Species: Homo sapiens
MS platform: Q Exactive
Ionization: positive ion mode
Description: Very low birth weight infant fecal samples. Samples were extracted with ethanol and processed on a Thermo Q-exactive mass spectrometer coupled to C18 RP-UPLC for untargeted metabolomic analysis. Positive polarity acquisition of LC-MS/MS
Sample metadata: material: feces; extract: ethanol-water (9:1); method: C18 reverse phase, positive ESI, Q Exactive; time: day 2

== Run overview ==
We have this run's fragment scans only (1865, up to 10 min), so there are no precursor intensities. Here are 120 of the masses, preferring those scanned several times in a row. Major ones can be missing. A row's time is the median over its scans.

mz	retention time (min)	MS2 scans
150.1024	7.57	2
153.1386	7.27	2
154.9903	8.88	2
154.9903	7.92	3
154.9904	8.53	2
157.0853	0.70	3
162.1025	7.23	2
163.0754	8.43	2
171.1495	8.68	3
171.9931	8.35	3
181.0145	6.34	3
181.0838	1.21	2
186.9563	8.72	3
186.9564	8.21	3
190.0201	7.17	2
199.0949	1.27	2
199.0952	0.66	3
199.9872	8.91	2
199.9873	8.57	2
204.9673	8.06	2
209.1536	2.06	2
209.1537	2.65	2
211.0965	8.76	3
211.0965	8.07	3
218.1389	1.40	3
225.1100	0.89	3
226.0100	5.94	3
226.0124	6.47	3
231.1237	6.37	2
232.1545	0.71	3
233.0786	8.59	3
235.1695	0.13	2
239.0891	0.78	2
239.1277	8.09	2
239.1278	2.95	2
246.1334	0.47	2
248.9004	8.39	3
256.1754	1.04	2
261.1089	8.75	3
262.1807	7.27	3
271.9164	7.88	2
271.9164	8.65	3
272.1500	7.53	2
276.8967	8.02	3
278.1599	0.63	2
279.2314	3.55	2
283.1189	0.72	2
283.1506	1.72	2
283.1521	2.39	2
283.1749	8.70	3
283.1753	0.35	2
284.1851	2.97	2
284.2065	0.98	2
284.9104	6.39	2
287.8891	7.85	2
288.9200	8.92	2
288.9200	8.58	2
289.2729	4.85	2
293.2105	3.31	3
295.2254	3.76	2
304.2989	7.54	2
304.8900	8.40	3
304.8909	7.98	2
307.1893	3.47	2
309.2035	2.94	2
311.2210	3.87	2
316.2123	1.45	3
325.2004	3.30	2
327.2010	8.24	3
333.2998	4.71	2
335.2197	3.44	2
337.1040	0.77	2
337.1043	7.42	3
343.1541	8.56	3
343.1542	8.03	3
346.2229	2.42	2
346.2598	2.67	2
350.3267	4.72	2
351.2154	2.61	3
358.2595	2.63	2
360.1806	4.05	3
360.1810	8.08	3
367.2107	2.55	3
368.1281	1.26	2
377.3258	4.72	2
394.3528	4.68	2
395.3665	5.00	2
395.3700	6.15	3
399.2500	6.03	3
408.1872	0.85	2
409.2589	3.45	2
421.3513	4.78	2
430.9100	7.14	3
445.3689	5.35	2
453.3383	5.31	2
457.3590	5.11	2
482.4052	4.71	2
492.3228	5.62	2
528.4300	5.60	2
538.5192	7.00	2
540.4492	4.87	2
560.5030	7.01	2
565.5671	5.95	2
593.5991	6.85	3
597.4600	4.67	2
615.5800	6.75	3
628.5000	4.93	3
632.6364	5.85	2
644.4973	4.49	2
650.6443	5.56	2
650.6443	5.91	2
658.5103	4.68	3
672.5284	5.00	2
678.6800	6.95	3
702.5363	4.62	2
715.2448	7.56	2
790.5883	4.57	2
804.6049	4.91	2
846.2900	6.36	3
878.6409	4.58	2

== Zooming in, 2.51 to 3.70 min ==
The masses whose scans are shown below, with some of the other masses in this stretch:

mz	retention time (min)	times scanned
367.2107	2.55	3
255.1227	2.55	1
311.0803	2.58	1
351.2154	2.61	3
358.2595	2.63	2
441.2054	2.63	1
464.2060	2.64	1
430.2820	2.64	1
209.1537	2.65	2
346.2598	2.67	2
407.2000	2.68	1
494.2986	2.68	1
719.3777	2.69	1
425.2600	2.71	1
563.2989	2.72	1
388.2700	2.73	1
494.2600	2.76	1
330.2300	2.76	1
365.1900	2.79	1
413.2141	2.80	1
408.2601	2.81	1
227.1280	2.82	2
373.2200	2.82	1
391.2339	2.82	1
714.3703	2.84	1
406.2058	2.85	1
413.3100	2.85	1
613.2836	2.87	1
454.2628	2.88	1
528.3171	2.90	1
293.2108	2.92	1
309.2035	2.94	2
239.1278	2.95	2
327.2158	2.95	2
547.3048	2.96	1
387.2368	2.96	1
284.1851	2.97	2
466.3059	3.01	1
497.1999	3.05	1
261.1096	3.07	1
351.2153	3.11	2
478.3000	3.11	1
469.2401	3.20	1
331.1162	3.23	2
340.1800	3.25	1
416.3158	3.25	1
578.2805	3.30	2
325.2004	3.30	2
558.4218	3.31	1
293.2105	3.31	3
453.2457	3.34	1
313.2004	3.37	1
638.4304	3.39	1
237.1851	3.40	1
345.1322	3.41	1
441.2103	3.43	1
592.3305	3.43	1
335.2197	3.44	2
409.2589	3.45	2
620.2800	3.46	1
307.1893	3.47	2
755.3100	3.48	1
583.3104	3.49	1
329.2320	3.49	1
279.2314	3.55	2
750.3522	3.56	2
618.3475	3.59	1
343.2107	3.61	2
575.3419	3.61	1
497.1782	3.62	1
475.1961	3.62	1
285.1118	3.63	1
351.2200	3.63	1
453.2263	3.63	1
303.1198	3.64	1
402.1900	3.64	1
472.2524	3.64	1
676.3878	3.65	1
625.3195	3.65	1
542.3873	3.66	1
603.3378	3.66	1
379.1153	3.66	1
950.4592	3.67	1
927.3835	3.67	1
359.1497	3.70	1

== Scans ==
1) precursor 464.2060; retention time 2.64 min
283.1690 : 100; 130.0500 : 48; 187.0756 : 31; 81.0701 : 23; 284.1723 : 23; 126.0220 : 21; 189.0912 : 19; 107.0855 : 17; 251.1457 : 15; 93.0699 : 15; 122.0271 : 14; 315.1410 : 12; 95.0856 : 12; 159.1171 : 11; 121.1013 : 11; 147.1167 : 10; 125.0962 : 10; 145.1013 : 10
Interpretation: Small ions: 159.1171 C12H15+, 147.1167 C11H15+, 145.1013 C11H13+, 130.0500 C5H8NO3+, 125.0962 C8H13O+, 121.1013 C9H13+, 107.0855 C8H11+, 95.0856 C7H11+, 93.0699 C7H9+, 81.0701 C6H9+. Formula candidates: C19H34N3O8S+, score 0.32.

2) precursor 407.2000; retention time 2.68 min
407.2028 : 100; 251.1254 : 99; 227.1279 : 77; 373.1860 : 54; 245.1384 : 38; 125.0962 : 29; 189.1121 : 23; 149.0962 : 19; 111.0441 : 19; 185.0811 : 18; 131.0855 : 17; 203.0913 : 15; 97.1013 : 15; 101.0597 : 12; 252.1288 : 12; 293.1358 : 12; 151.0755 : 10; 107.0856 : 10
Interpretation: Small ions: 131.0855 C10H11+, 107.0856 C8H11+, 97.1013 C7H13+.

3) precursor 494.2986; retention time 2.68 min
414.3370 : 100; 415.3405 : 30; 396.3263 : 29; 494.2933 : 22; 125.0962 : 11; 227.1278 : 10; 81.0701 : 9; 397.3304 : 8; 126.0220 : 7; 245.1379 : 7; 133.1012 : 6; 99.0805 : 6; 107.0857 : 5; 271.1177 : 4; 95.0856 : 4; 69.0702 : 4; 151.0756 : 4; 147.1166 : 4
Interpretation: Small ions: 133.1012 C10H13+, 107.0857 C8H11+, 81.0701 C6H9+.

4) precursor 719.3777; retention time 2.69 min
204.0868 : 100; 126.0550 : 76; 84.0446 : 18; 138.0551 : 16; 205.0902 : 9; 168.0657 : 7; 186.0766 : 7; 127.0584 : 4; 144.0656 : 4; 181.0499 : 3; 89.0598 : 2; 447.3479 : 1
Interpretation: Tentative composition C34H59N2O12S+. (p = 0.50).
Peaks:
  204.0868: C8H14NO5+
  186.0766: C8H12NO4+
  168.0657: C8H10NO3+
  138.0551: C7H8NO2+
  126.0550: C6H8NO2+
  84.0446: C4H6NO+

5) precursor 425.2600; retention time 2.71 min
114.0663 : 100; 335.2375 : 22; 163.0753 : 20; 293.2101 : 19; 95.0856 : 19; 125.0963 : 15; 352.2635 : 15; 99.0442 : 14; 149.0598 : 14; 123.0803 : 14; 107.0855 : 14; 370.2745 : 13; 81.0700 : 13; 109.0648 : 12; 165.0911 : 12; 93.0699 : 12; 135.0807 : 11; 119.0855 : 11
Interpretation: Small ions: 135.0807 C9H11O+, 125.0963 C8H13O+, 119.0855 C9H11+, 107.0855 C8H11+, 99.0442 C5H7O2+, 95.0856 C7H11+, 93.0699 C7H9+, 81.0700 C6H9+.

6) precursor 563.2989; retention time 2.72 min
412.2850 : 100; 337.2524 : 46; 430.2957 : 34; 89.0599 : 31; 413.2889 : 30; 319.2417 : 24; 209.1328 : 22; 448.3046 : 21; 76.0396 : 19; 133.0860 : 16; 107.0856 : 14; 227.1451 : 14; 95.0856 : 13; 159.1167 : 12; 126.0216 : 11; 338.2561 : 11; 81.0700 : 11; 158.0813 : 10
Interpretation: Ion C26H47N2O9S+, likely [M+NH4]+ of C26H43NO9S; structure open. (p = 0.76). Likely class: Steroids and steroid derivatives.
Peaks:
  159.1167: C12H15+
  158.0813: C7H12NO3+
  133.0860: C6H13O3+
  126.0216: C2H8NO3S+
  107.0856: C8H11+
  95.0856: C7H11+
  89.0599: C4H9O2+
  81.0700: C6H9+
  76.0396: C2H6NO2+

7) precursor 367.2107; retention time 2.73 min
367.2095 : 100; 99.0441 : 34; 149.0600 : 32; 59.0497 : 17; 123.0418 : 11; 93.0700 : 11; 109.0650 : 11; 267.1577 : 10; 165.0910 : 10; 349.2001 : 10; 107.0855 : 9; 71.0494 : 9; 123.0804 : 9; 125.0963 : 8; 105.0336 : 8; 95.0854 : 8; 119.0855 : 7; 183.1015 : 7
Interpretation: Ion C20H31O6+, likely [M+H]+ of C20H30O6; structure open. This scan alone may not settle the call. (p = 0.75).
Peaks:
  367.2095: C20H31O6+ precursor
  349.2001: C20H29O5+ (H2O lost)
  183.1015: C10H15O3+ (C10H16O3 lost)
  165.0910: C10H13O2+
  149.0600: C9H9O2+
  125.0963: C8H13O+
  123.0804: C8H11O+
  119.0855: C9H11+
  109.0650: C7H9O+
  107.0855: C8H11+
  105.0336: C7H5O+
  99.0441: C5H7O2+
  95.0854: C7H11+
  93.0700: C7H9+
  71.0494: C4H7O+
  59.0497: C3H7O+

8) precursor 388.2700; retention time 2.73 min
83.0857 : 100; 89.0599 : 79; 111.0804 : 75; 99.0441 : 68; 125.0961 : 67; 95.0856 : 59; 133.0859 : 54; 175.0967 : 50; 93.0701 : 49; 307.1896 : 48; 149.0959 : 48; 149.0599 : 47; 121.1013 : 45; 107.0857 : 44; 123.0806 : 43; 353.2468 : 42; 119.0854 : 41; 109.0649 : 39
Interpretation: Tentative composition C20H38NO6+. This ion alone may not settle the call. (p = 0.84).
Peaks:
  307.1896: C18H27O4+
  175.0967: C8H15O4+
  149.0959: C10H13O+
  149.0599: C9H9O2+
  133.0859: C6H13O3+
  125.0961: C8H13O+
  123.0806: C8H11O+
  121.1013: C9H13+
  119.0854: C9H11+
  111.0804: C7H11O+
  109.0649: C7H9O+
  107.0857: C8H11+
  99.0441: C5H7O2+
  95.0856: C7H11+
  93.0701: C7H9+
  89.0599: C4H9O2+
  83.0857: C6H11+

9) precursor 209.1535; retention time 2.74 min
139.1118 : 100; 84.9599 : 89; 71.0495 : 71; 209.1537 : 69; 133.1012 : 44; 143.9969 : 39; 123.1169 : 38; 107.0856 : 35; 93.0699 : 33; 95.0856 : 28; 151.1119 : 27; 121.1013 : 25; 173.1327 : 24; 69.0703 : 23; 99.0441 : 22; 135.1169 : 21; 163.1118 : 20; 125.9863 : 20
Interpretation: Ion C13H21O2+, likely [M+H]+ of C13H20O2; structure open. (p = 0.84).
Peaks:
  209.1537: C13H21O2+ precursor
  173.1327: C13H17+ (2 H2O lost)
  163.1118: C11H15O+ (C2H6O lost)
  151.1119: C10H15O+ (C3H6O lost)
  139.1118: C9H15O+ (C4H6O lost)
  135.1169: C10H15+ (C3H6O2 lost)
  133.1012: C10H13+ (C3H8O2 lost)
  123.1169: C9H15+ (C4H6O2 lost)
  121.1013: C9H13+ (C4H8O2 lost)
  107.0856: C8H11+ (C5H10O2 lost)
  99.0441: C5H7O2+ (C8H14 lost)
  95.0856: C7H11+ (C6H10O2 lost)
  93.0699: C7H9+ (C6H12O2 lost)
  71.0495: C4H7O+ (C9H14O lost)
  69.0703: C5H9+ (C8H12O2 lost)

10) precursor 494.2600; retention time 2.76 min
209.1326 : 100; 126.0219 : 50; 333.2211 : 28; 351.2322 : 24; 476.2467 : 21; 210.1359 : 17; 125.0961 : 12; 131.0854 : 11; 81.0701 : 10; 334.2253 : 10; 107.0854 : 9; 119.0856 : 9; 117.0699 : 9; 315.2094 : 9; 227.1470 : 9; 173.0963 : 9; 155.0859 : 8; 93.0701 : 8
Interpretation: Ion formula C26H40NO6S+; adduct and structure open. (p = 0.97).
Chance of each structure:
  CC(CCC(=O)NCCS(=O)(=O)O)C1CCC2C3C(O)CC4=CC(=O)CCC4(C)C3CC(O)C12C as [M+H-H2O]+ (in silico) (0.12)
  CC(CCC(=O)NCCS(=O)(=O)O)C1CCC2C3C=CC4=CC(=O)CCC4(C)C3CC(O)C12C as [M+H]+ (in silico) (0.09)
  not listed (0.79)
Peaks:
  476.2467: C26H38NO5S+ (H2O lost)
  351.2322: C24H31O2+
  333.2211: C24H29O+
  315.2094: C24H27+
  227.1470: C13H23OS+
  209.1326: C16H17+
  173.0963: C12H13O+
  155.0859: C12H11+
  131.0854: C10H11+
  126.0219: C2H8NO3S+
  125.0961: C8H13O+
  119.0856: C9H11+
  117.0699: C9H9+
  107.0854: C8H11+
  93.0701: C7H9+
  81.0701: C6H9+

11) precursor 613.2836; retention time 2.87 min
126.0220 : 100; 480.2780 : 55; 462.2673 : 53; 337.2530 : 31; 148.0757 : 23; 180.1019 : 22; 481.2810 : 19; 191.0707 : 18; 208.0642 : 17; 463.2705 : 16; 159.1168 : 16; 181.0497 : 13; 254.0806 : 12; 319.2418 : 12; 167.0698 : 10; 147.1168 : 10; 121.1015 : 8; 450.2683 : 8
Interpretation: Ion C26H49N2O10S2+, likely [M+NH4]+ of C26H45NO10S2; structure open. (p = 0.98).
Chance of each structure for C26H45NO10S2 [M+NH4]+:
  CC(CCC(=O)NCCS(=O)(=O)O)C1CCC2C3C(OS(=O)(=O)O)C(O)C4CC(O)CCC4(C)C3CCC12C (0.16)
  not listed (0.84)
Peaks:
  480.2780: C22H42NO10+ (C4H7NS2 lost)
  254.0806: C15H12NO3+
  208.0642: C7H14NO4S+
  191.0707: C11H11O3+
  181.0497: C9H9O4+
  180.1019: C10H14NO2+
  167.0698: C9H11O3+
  159.1168: C12H15+
  148.0757: C9H10NO+
  147.1168: C11H15+
  126.0220: C2H8NO3S+
  121.1015: C9H13+

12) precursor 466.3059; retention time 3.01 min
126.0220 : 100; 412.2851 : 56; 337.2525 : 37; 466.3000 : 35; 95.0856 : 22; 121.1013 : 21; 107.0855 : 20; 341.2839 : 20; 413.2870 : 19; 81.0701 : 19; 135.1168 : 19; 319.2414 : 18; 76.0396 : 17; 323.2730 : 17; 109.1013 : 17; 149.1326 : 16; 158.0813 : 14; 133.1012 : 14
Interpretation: Small ions: 158.0813 C7H12NO3+, 149.1326 C11H17+, 135.1168 C10H15+, 133.1012 C10H13+, 121.1013 C9H13+, 109.1013 C8H13+, 107.0855 C8H11+, 95.0856 C7H11+, 81.0701 C6H9+, 76.0396 C2H6NO2+. Formula candidates: C28H40N3O3+, score 0.37.

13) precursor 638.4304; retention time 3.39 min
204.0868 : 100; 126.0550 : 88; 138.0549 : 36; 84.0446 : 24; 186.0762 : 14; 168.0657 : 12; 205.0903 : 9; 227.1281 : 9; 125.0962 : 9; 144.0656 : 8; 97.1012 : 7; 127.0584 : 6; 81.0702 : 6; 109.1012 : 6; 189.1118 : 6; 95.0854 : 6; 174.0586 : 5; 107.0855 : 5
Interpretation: Ion C35H60NO9+, likely [M+H]+ of C35H59NO9; structure open. (p = 0.83).
Chance of each structure for C35H59NO9 [M+H]+:
  CC(=O)NC1C(OC2CC3CC(O)CCC3(C)C3CCC4(C)C(C(C)CCCC(C)C(=O)O)CCC4C23)OC(CO)C(O)C1O (in silico) (0.09)
  CC(=O)NC1C(OC2CCC3(C)C(C2)CC(O)C2C3CCC3(C)C(C(C)CCCC(C)C(=O)O)CCC23)OC(CO)C(O)C1O (in silico) (0.03)
  not listed (0.88)
Peaks:
  227.1281: C12H19O4+
  204.0868: C8H14NO5+
  189.1118: C9H17O4+
  186.0762: C8H12NO4+
  168.0657: C8H10NO3+
  144.0656: C6H10NO3+
  138.0549: C7H8NO2+
  126.0550: C6H8NO2+
  125.0962: C8H13O+
  109.1012: C8H13+
  107.0855: C8H11+
  97.1012: C7H13+
  95.0854: C7H11+
  84.0446: C4H6NO+
  81.0702: C6H9+

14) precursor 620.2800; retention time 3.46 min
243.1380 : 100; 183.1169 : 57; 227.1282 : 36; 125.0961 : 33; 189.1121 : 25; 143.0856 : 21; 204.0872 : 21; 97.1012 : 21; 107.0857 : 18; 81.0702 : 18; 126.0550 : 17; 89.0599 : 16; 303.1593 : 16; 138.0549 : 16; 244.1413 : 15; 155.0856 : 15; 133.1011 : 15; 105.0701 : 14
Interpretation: Small ions: 155.0856 C12H11+, 143.0856 C11H11+, 133.1011 C10H13+, 107.0857 C8H11+, 105.0701 C8H9+, 97.1012 C7H13+, 89.0599 C4H9O2+, 81.0702 C6H9+.

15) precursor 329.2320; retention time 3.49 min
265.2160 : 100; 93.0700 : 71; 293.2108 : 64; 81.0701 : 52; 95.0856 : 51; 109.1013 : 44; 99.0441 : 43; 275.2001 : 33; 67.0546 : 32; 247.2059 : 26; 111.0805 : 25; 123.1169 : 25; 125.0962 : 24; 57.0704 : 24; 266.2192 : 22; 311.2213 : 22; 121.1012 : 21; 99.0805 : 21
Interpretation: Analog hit: Nephromopsic acid | CCCCCCCCCCCCCC1OC(=O)C(C)C1C(=O)O | [M+H]+ | delta +1.9793 | +O -CH2. That gives C18H32O5 ([M+H]+). Treat the relationship as a lead only.
Peaks:
  311.2213: C18H31O4+ (H2O lost)
  293.2108: C18H29O3+ (2 H2O lost)
  275.2001: C18H27O2+ (3 H2O lost)
  265.2160: C17H29O2+ (CH2O2 + H2O lost)
  247.2059: C17H27O+
  125.0962: C8H13O+
  123.1169: C9H15+
  121.1012: C9H13+
  111.0805: C7H11O+
  109.1013: C8H13+
  99.0805: C6H11O+
  99.0441: C5H7O2+
  95.0856: C7H11+
  93.0700: C7H9+
  81.0701: C6H9+
  67.0546: C5H7+
  57.0704: C4H9+

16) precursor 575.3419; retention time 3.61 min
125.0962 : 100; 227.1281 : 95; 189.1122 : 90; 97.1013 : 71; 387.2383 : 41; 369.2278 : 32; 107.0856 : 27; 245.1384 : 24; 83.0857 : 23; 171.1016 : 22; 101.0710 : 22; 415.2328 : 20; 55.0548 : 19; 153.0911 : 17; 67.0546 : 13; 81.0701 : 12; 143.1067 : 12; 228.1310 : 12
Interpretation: Tentative composition C29H51O11+.
Peaks:
  415.2328: C21H35O8+ (C8H16O3 lost)
  387.2383: C20H35O7+ (C9H16O4 lost)
  369.2278: C20H33O6+
  245.1384: C12H21O5+
  227.1281: C12H19O4+
  189.1122: C9H17O4+
  171.1016: C9H15O3+
  153.0911: C9H13O2+
  143.1067: C8H15O2+
  125.0962: C8H13O+
  107.0856: C8H11+
  97.1013: C7H13+
  83.0857: C6H11+
  81.0701: C6H9+
  67.0546: C5H7+
  55.0548: C4H7+

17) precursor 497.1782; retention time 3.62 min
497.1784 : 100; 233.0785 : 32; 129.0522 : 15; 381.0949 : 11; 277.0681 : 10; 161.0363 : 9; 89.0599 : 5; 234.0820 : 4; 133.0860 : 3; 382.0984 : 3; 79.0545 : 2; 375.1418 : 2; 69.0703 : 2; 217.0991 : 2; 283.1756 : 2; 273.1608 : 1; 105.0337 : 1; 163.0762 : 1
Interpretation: Ion C25H30NaO9+, likely [M+Na]+ of C25H30O9; structure open. This scan alone may not settle the call. (p = 0.81).
Peaks:
  497.1784: C25H30NaO9+ precursor
  381.0949: C19H18NaO7+ (C6H12O2 lost)
  375.1418: C18H24NaO7+ (C7H6O2 lost)
  277.0681: C12H14NaO6+
  233.0785: C11H14NaO4+
  163.0762: C10H11O2+
  133.0860: C6H13O3+
  129.0522: C4H10NaO3+
  105.0337: C7H5O+
  89.0599: C4H9O2+
  79.0545: C6H7+
  69.0703: C5H9+

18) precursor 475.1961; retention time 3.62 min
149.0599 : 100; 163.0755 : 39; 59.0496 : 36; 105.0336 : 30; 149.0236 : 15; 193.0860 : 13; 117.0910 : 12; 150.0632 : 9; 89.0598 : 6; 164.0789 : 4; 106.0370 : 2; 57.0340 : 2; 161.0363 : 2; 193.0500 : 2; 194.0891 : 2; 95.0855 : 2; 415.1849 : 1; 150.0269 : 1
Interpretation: Elutes with scan 17, and the two masses fit one molecule, C25H30O9, as [M+Na]+ there and [M+H]+ here. That would make the ion C25H31O9+.
Chance of each structure for C25H30O9 [M+H]+:
  O=C(OCCOCCOCCOCCOCCOC(=O)c1ccccc1)C(=O)c1ccccc1 (0.10)
  not listed (0.90)
Peaks:
  193.0860: C11H13O3+
  163.0755: C10H11O2+
  149.0599: C9H9O2+
  149.0236: C8H5O3+
  117.0910: C6H13O2+
  105.0336: C7H5O+
  89.0598: C4H9O2+
  59.0496: C3H7O+

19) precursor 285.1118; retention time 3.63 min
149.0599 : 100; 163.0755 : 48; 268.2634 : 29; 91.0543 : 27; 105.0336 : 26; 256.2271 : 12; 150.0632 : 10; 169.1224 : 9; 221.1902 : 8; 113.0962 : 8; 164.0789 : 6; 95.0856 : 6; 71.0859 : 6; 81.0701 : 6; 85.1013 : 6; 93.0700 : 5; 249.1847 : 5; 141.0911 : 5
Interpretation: [M+H]+ of C17H16O4; best candidate, uncertain: 2-(2-phenylacetyl)oxyethyl benzoate, O=C(Cc1ccccc1)OCCOC(=O)c1ccccc1. (p = 0.51).
Chance of each structure for C17H16O4 [M+H]+:
  2-(2-phenylacetyl)oxyethyl benzoate, O=C(Cc1ccccc1)OCCOC(=O)c1ccccc1 (0.51)
  not listed (0.49)
Peaks:
  163.0755: C10H11O2+ (C7H6O2 lost)
  149.0599: C9H9O2+ (C8H8O2 lost)
  105.0336: C7H5O+ (C10H12O3 lost)
  95.0856: C7H11+ (C10H6O4 lost)
  93.0700: C7H9+ (C10H8O4 lost)
  91.0543: C7H7+ (C10H10O4 lost)
  81.0701: C6H9+
  71.0859: C5H11+

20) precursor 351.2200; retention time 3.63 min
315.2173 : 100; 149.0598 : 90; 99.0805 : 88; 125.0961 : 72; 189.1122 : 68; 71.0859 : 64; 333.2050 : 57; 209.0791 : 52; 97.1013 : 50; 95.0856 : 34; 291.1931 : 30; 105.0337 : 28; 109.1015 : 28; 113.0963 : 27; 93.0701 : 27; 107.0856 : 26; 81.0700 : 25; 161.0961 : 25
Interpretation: Small ions: 113.0963 C7H13O+, 109.1015 C8H13+, 107.0856 C8H11+, 97.1013 C7H13+, 95.0856 C7H11+, 93.0701 C7H9+, 81.0700 C6H9+, 71.0859 C5H11+. Formula candidates: C17H35O5S+, score 0.38.

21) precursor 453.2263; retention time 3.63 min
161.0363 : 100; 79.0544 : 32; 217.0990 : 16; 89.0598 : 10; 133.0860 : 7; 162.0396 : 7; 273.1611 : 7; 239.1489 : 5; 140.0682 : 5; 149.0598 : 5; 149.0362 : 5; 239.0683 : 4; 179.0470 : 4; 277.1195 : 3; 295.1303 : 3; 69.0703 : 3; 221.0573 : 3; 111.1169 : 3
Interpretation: Small ions: 89.0598 C4H9O2+, 79.0544 C6H7+.

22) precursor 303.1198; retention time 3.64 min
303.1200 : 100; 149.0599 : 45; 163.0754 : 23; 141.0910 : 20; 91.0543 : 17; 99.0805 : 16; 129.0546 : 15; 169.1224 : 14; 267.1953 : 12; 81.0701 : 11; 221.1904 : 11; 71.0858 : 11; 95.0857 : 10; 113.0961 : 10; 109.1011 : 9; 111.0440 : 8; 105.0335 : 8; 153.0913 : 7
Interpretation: Tentative composition C15H20NaO5+. (p = 0.74).
Peaks:
  303.1200: C15H20NaO5+ precursor
  169.1224: C10H17O2+ (C5H3NaO3 lost)
  163.0754: C10H11O2+ (C5H9NaO3 lost)
  153.0913: C9H13O2+ (C6H7NaO3 lost)
  149.0599: C9H9O2+ (C6H11NaO3 lost)
  141.0910: C8H13O2+ (C7H7NaO3 lost)
  129.0546: C6H9O3+ (C9H11NaO2 lost)
  113.0961: C7H13O+ (C8H7NaO4 lost)
  111.0440: C6H7O2+ (C9H13NaO3 lost)
  109.1011: C8H13+ (C7H7NaO5 lost)
  105.0335: C7H5O+ (C8H15NaO4 lost)
  99.0805: C6H11O+
  95.0857: C7H11+
  91.0543: C7H7+
  81.0701: C6H9+
  71.0858: C5H11+

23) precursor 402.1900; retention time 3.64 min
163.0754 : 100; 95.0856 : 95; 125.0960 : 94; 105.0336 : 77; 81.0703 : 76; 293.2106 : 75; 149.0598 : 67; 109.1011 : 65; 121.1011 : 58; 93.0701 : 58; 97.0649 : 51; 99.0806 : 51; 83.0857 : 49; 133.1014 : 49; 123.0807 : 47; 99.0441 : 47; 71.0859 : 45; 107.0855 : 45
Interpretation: Tentative composition C22H28NO6+. This ion alone may not settle the call. (p = 0.54).
Peaks:
  163.0754: C10H11O2+
  149.0598: C9H9O2+
  133.1014: C10H13+
  125.0960: C8H13O+
  123.0807: C8H11O+
  121.1011: C9H13+
  109.1011: C8H13+
  107.0855: C8H11+
  105.0336: C7H5O+
  99.0806: C6H11O+
  99.0441: C5H7O2+
  97.0649: C6H9O+
  95.0856: C7H11+
  93.0701: C7H9+
  83.0857: C6H11+
  81.0703: C6H9+
  71.0859: C5H11+

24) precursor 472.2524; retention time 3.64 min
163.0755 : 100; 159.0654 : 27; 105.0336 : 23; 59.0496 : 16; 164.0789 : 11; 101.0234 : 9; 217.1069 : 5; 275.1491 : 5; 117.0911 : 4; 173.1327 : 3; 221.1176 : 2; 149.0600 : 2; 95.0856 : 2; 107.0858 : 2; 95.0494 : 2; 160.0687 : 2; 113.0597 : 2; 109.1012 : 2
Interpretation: Small ions: 101.0234 C4H5O3+, 59.0496 C3H7O+. Formula candidates: C23H38NO9+, score 0.18.

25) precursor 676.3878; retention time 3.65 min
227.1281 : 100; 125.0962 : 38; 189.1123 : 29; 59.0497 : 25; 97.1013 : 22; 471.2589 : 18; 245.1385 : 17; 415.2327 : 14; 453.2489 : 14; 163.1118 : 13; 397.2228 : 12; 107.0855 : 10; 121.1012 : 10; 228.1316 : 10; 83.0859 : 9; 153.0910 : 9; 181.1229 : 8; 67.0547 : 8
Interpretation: Small ions: 121.1012 C9H13+, 107.0855 C8H11+, 97.1013 C7H13+, 83.0859 C6H11+, 67.0547 C5H7+, 59.0497 C3H7O+. Formula candidates: C33H58NO13+, score 0.16.

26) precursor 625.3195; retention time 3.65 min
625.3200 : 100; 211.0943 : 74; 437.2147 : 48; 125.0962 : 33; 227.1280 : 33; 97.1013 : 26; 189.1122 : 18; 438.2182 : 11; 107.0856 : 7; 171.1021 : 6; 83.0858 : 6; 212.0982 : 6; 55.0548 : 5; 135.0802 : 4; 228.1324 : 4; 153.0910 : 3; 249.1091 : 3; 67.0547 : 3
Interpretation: Tentative composition C30H50NaO12+.
Peaks:
  625.3200: C30H50NaO12+ precursor
  437.2147: C21H34NaO8+ (C9H16O4 lost)
  249.1091: C12H18NaO4+
  227.1280: C12H19O4+
  211.0943: C9H16NaO4+
  189.1122: C9H17O4+
  171.1021: C9H15O3+
  153.0910: C9H13O2+
  135.0802: C9H11O+
  125.0962: C8H13O+
  107.0856: C8H11+
  97.1013: C7H13+
  83.0858: C6H11+
  55.0548: C4H7+

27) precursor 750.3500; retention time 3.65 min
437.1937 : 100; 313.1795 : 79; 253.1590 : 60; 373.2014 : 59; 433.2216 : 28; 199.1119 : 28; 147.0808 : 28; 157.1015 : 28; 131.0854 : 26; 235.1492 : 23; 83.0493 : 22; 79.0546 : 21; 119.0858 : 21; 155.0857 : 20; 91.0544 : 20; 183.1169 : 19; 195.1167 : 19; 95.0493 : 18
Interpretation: Tentative composition C34H56NO17+. This scan alone may not settle the call. (p = 0.68).
Peaks:
  433.2216: C24H33O7+
  373.2014: C22H29O5+
  313.1795: C20H25O3+
  253.1590: C18H21O+
  235.1492: C18H19+
  199.1119: C14H15O+
  195.1167: C15H15+
  183.1169: C14H15+
  157.1015: C12H13+
  155.0857: C12H11+
  147.0808: C10H11O+
  131.0854: C10H11+
  119.0858: C9H11+
  95.0493: C6H7O+
  91.0544: C7H7+
  83.0493: C5H7O+
  79.0546: C6H7+

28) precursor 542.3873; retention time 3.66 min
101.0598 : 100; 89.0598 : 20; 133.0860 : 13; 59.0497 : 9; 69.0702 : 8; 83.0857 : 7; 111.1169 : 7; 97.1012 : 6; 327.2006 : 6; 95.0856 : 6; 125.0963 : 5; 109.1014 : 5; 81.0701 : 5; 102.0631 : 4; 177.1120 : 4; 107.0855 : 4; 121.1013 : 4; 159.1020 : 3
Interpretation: Small ions: 125.0963 C8H13O+, 111.1169 C8H15+, 109.1014 C8H13+, 101.0598 C5H9O2+, 97.1012 C7H13+, 95.0856 C7H11+, 89.0598 C4H9O2+, 83.0857 C6H11+, 69.0702 C5H9+, 59.0497 C3H7O+.

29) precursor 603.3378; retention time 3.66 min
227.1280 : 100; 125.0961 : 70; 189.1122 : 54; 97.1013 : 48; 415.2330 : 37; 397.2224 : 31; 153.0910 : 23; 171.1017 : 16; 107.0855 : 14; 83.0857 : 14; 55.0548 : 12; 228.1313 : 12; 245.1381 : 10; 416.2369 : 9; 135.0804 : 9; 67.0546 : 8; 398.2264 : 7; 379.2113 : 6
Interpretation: Tentative composition C30H51O12+.
Peaks:
  415.2330: C21H35O8+ (C9H16O4 lost)
  397.2224: C21H33O7+
  379.2113: C21H31O6+
  245.1381: C12H21O5+
  227.1280: C12H19O4+
  189.1122: C9H17O4+
  171.1017: C9H15O3+
  153.0910: C9H13O2+
  135.0804: C9H11O+
  125.0961: C8H13O+
  107.0855: C8H11+
  97.1013: C7H13+
  83.0857: C6H11+
  67.0546: C5H7+
  55.0548: C4H7+

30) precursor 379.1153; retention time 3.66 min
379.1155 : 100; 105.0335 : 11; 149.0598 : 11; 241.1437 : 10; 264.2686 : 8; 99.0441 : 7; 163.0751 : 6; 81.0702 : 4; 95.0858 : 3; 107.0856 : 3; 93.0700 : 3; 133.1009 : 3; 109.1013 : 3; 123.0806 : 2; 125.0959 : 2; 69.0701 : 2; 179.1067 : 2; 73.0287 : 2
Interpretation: Tentative composition C20H20NaO6+. (p = 0.56).
Peaks:
  379.1155: C20H20NaO6+ precursor
  179.1067: C11H15O2+
  163.0751: C10H11O2+
  149.0598: C9H9O2+
  133.1009: C10H13+
  125.0959: C8H13O+
  123.0806: C8H11O+
  109.1013: C8H13+
  107.0856: C8H11+
  105.0335: C7H5O+
  99.0441: C5H7O2+
  95.0858: C7H11+
  93.0700: C7H9+
  81.0702: C6H9+
  73.0287: C3H5O2+
  69.0701: C5H9+

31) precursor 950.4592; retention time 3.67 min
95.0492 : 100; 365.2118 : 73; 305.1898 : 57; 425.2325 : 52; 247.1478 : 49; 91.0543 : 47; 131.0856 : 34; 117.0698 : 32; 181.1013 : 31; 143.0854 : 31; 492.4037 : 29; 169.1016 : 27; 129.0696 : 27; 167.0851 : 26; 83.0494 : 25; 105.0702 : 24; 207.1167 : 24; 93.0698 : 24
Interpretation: Small ions: 169.1016 C13H13+, 143.0854 C11H11+, 131.0856 C10H11+, 129.0696 C10H9+, 117.0698 C9H9+, 105.0702 C8H9+, 93.0698 C7H9+, 91.0543 C7H7+, 83.0494 C5H7O+.

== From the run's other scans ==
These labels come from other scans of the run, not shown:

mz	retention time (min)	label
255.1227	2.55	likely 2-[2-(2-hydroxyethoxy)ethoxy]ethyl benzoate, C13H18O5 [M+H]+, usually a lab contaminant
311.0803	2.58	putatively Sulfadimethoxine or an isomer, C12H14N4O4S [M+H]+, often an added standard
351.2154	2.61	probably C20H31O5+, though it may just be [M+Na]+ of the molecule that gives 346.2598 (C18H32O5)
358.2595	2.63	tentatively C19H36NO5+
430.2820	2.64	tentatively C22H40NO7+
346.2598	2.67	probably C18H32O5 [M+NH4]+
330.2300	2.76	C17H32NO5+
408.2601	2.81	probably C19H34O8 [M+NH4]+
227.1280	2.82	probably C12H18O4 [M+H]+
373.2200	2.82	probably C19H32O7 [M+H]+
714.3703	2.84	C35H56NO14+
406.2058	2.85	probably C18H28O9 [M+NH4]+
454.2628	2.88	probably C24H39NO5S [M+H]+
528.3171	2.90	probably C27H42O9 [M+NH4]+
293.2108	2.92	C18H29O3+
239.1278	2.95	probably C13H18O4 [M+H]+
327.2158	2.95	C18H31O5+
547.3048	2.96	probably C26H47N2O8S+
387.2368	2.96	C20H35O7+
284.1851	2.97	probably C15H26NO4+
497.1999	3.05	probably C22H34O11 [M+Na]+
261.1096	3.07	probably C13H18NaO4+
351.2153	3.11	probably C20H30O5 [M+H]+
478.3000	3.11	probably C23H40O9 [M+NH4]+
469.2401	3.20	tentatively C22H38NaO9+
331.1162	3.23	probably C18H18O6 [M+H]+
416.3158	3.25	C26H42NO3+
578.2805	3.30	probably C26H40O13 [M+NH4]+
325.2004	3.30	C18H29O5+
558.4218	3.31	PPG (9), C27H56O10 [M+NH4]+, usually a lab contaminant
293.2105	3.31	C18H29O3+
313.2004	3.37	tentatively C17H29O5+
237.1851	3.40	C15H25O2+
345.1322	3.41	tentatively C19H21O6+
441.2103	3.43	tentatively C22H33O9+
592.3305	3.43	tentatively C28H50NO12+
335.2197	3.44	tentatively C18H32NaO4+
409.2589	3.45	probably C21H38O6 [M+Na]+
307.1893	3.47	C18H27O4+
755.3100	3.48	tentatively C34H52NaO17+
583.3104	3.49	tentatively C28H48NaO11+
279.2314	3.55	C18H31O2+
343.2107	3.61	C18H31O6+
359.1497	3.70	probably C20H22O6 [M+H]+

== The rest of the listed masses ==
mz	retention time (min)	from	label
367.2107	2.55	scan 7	probably C20H30O6 [M+H]+
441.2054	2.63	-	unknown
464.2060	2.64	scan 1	unknown
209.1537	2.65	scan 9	probably C13H20O2 [M+H]+
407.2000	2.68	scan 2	unknown
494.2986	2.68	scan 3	unknown
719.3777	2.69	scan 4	tentatively C34H59N2O12S+
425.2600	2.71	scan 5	unknown
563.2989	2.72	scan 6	probably C26H43NO9S [M+NH4]+
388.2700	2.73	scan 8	tentatively C20H38NO6+
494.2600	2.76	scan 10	C26H40NO6S+
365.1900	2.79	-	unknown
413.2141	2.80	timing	probably [M+Na]+ of the molecule that gives 408.2601 (C19H34O8)
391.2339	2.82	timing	probably [M+H]+ of the molecule that gives 408.2601 (C19H34O8)
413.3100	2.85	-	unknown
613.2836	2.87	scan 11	probably C26H45NO10S2 [M+NH4]+
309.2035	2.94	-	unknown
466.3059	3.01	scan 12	unknown
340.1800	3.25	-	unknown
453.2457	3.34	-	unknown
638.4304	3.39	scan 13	probably C35H59NO9 [M+H]+
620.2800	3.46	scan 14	unknown
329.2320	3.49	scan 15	probably C18H32O5 [M+H]+
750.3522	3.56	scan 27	tentatively C34H56NO17+
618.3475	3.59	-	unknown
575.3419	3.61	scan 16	tentatively C29H51O11+
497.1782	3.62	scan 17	probably C25H30O9 [M+Na]+
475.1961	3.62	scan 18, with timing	probably [M+H]+ of the molecule that gives 497.1782 (C25H30O9)
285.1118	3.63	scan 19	tentatively 2-(2-phenylacetyl)oxyethyl benzoate, C17H16O4 [M+H]+
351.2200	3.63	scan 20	unknown
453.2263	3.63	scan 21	unknown
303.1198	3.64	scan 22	tentatively C15H20NaO5+
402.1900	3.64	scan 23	tentatively C22H28NO6+
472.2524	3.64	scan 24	unknown
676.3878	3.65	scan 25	unknown
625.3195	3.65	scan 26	tentatively C30H50NaO12+
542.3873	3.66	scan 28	unknown
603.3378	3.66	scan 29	tentatively C30H51O12+
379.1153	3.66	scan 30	tentatively C20H20NaO6+
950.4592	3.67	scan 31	unknown
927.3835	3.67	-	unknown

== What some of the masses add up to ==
- At 2.81 min, 3 masses probably come from one molecule, C19H34O8: 408.2601 [M+NH4]+, 391.2339 [M+H]+ and 413.2141 [M+Na]+.
- At 3.62 min, 2 masses probably come from one molecule, C25H30O9: 497.1782 [M+Na]+ and 475.1961 [M+H]+.